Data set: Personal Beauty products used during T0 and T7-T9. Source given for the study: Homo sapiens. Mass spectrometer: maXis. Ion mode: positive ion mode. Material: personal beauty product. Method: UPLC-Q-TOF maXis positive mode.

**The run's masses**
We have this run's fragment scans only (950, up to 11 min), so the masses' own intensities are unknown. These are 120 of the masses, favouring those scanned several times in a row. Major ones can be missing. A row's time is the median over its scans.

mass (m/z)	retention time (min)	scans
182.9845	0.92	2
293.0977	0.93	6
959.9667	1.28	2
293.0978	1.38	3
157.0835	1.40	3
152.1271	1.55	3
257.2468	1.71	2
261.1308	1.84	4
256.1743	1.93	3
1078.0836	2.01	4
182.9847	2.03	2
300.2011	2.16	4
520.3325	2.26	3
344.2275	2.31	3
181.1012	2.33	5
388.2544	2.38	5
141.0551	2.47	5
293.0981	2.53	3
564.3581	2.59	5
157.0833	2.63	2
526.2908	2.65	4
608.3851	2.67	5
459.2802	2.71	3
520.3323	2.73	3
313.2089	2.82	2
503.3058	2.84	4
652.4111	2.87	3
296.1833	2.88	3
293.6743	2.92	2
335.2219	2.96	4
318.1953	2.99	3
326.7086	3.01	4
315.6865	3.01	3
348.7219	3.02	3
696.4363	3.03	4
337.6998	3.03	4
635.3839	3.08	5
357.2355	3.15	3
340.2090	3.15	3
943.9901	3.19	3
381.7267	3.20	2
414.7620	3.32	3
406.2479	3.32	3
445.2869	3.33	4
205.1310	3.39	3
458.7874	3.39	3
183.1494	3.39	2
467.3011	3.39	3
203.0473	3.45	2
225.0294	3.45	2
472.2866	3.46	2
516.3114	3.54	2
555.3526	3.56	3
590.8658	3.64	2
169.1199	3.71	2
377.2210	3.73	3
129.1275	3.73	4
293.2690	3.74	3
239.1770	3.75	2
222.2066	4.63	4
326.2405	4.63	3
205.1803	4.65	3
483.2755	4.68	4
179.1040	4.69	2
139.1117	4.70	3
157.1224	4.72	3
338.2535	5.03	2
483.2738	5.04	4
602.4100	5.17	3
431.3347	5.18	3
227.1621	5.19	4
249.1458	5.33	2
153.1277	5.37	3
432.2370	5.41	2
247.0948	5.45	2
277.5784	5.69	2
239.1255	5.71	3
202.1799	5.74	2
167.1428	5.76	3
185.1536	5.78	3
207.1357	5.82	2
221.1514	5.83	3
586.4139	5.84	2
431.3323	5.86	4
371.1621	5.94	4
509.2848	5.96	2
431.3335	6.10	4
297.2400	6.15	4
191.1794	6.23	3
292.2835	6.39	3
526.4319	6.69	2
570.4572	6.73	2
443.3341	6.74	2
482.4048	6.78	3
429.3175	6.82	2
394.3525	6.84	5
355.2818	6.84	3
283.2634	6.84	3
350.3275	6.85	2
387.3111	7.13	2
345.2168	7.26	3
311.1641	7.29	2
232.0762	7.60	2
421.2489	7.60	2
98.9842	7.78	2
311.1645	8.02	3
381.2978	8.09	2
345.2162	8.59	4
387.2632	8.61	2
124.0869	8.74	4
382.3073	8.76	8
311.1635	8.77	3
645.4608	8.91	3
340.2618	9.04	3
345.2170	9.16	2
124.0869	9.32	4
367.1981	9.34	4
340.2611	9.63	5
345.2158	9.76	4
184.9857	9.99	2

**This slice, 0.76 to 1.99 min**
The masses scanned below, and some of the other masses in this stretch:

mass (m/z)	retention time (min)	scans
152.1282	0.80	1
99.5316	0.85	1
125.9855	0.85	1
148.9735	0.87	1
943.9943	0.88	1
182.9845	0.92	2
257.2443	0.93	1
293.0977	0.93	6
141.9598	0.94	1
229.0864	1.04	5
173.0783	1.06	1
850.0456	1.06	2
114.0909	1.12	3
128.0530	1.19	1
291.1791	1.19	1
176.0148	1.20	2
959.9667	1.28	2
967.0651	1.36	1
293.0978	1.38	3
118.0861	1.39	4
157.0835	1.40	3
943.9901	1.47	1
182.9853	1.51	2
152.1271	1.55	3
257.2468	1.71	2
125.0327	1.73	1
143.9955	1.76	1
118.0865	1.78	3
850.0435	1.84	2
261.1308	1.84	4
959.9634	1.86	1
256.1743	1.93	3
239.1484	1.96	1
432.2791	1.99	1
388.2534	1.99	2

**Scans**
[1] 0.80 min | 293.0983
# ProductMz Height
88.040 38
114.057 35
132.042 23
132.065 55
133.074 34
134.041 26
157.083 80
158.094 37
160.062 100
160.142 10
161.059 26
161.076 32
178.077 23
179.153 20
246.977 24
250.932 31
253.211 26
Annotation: Fragments with one fitting formula: 132.065 C5H10NO3+, 88.040 C3H6NO2+. No formula scored well. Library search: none.

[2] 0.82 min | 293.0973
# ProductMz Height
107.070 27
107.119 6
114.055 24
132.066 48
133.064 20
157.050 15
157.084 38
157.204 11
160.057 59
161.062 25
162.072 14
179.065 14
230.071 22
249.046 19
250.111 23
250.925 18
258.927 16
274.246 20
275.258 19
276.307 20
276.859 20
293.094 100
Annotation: Fragments with one fitting formula: 114.055 C5H8NO2+, 107.070 C4H11O3+. No formula scored well. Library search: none.

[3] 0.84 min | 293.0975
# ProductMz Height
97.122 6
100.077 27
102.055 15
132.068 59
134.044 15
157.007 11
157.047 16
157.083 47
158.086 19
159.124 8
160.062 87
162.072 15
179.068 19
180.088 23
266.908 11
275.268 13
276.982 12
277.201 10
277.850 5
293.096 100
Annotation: Likely EDTA, O=C(O)CN(CCN(CC(=O)O)CC(=O)O)CC(=O)O (C10H16N2O8, [M+H]+). Estimated probability 0.84. Likely class: Carboxylic acids and derivatives.
Structure candidates for C10H16N2O8 [M+H]+, most likely first: EDTA, O=C(O)CN(CCN(CC(=O)O)CC(=O)O)CC(=O)O: 84%; none of these: 16%
Peak assignments: 100.077: C5H10NO+ (loss of C5H7NO7); 102.055: C4H8NO2+ (loss of C6H9NO6); 134.044: C4H8NO4+ (loss of C6H9NO4); 179.068: C5H11N2O5+ (loss of C5H6O3); 180.088: C6H14NO5+ (loss of C4H3NO3); 293.096: C10H17N2O8+ precursor

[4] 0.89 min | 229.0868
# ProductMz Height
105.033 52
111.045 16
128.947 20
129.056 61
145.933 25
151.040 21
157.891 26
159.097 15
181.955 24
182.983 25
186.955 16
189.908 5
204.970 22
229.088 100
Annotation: C14H13O3+; most likely C14H12O3 as [M+H]+. No structure assigned. Some main peaks are unassigned, so the spectrum may be mixed.

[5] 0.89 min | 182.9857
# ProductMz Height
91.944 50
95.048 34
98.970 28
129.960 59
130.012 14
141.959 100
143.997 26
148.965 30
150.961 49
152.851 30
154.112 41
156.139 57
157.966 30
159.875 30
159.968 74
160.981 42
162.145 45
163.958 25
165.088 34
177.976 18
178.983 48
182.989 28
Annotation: Likely inorganic or metal-containing ion. This scan alone may not settle the call. Estimated probability 0.78.

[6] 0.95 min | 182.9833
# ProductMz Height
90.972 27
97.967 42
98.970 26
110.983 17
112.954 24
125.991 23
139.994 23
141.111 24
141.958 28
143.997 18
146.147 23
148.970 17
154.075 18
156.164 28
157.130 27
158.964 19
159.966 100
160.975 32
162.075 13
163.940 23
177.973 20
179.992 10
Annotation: Likely inorganic or metal-containing ion. This scan alone may not settle the call. Estimated probability 0.76.

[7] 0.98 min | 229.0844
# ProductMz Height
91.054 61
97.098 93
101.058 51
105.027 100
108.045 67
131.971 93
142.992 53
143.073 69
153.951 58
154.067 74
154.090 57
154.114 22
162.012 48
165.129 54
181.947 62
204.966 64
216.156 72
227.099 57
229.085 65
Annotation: Best ion formula, uncertain: C14H13O3+. This scan alone may not settle the call. Some main peaks are unassigned, so the spectrum may be mixed.

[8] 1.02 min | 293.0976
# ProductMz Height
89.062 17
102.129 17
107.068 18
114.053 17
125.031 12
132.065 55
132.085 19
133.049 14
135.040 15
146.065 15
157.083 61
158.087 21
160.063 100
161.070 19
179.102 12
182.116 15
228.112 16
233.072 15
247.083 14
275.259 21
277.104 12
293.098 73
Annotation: Tentatively EDTA, O=C(O)CN(CCN(CC(=O)O)CC(=O)O)CC(=O)O (C10H16N2O8, [M+H]+).

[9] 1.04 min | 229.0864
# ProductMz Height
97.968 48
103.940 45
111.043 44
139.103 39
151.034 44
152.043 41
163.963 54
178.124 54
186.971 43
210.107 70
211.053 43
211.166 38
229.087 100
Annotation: Ion formula C14H13O3+; adduct and structure open. This scan alone may not settle the call. Some main peaks are unassigned, so the spectrum may be mixed.

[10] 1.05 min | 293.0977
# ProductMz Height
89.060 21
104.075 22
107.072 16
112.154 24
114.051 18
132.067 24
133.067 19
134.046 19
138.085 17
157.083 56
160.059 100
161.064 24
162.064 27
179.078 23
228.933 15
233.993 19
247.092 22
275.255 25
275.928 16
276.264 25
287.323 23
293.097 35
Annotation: Best ion formula, uncertain: C10H17N2O8+.

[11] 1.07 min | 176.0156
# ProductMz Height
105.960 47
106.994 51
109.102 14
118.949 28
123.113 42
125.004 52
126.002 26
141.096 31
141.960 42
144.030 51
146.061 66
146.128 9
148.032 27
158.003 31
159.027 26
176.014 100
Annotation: No formula scored well. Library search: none.

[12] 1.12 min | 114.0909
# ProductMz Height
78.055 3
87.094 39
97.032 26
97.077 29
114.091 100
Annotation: Best ion formula, uncertain: C6H12NO+.

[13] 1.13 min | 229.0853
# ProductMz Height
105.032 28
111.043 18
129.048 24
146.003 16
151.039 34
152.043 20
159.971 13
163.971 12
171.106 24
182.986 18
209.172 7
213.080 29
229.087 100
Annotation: C14H13O3+; most likely C14H12O3 as [M+H]+. No structure assigned.

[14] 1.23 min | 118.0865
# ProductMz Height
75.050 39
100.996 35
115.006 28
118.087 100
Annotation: Best ion formula, uncertain: C5H12NO2+.

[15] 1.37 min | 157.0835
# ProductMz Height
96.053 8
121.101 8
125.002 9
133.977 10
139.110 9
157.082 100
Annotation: Best ion formula, uncertain: C6H14NaO3+. This ion alone may not settle the call.

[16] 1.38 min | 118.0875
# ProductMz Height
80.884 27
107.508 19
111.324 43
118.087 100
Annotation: Best ion formula, uncertain: C5H12NO2+. This scan alone may not settle the call.

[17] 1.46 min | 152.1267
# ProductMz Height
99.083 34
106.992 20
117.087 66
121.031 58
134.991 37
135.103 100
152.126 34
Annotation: Best ion formula, uncertain: C6H18NO3+. This scan alone may not settle the call.

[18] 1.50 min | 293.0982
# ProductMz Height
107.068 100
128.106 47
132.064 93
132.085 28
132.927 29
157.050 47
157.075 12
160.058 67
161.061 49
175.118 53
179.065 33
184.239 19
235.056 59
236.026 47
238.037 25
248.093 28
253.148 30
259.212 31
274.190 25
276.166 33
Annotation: Best ion formula, uncertain: C10H17N2O8+.

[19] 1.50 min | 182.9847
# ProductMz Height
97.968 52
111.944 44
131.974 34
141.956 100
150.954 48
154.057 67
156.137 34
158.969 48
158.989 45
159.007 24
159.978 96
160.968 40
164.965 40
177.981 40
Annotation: Likely inorganic or metal-containing ion. This scan alone may not settle the call. Estimated probability 0.78.

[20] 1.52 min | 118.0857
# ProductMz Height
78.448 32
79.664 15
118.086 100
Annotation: Best ion formula, uncertain: C5H12NO2+. This scan alone may not settle the call.

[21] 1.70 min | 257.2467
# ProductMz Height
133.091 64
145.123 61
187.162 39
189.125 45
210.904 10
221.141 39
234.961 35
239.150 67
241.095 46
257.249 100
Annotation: Best ion formula, uncertain: C16H33O2+. This scan alone may not settle the call. Some main peaks are unassigned, so the spectrum may be mixed.

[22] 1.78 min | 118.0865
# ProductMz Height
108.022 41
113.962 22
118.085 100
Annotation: Ion formula C5H12NO2+; adduct and structure open. This scan alone may not settle the call.

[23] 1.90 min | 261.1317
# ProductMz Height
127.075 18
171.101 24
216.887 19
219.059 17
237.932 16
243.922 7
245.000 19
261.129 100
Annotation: Best ion formula, uncertain: C10H22NaO6+. This ion alone may not settle the call.

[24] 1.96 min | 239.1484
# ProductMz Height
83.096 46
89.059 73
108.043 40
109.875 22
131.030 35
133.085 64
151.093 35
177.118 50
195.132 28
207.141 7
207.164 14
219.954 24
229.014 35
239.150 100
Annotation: Tentatively pentaethylene glycol, OCCOCCOCCOCCOCCO (C10H22O6, [M+H]+).

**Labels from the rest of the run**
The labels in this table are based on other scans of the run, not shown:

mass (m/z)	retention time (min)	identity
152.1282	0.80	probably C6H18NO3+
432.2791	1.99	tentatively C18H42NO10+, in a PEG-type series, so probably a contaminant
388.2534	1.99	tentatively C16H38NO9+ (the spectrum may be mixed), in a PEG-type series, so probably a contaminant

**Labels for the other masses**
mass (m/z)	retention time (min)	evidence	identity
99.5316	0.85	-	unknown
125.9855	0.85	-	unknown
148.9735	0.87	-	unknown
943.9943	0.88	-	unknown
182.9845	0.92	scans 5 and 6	probably an inorganic or metal-containing ion
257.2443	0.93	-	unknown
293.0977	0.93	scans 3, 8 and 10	likely EDTA, C10H16N2O8 [M+H]+, usually a lab contaminant
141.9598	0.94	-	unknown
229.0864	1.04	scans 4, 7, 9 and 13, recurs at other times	probably C14H12O3 [M+H]+ (the spectrum may be mixed) (perhaps background, or a peak's tail)
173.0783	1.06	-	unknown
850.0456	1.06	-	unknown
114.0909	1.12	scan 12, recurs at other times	tentatively C6H12NO+ (perhaps background, or a peak's tail)
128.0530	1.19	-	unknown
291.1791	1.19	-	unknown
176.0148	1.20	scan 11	unknown
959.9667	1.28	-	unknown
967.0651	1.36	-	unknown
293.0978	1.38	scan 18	tentatively C10H17N2O8+
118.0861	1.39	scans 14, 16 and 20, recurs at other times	tentatively C5H12NO2+ (perhaps background, or a peak's tail)
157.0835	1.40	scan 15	tentatively C6H14NaO3+
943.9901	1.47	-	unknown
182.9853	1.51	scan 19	probably an inorganic or metal-containing ion
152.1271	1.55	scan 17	tentatively C6H18NO3+
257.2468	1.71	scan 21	tentatively C16H33O2+ (the spectrum may be mixed)
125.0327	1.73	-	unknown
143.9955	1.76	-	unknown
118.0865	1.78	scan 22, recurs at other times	probably C5H12NO2+ (perhaps background, or a peak's tail)
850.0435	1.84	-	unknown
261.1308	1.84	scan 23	tentatively C10H22NaO6+
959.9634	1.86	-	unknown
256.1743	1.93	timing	probably [M+NH4]+ of the molecule that gives 239.1484 (tentatively pentaethylene glycol), usually a lab contaminant
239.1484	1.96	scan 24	tentatively pentaethylene glycol, C10H22O6 [M+H]+, usually a lab contaminant

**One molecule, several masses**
- At 1.96 min, 2 masses probably come from one molecule, tentatively pentaethylene glycol (C10H22O6), usually a lab contaminant: 239.1484 [M+H]+ and 256.1743 [M+NH4]+.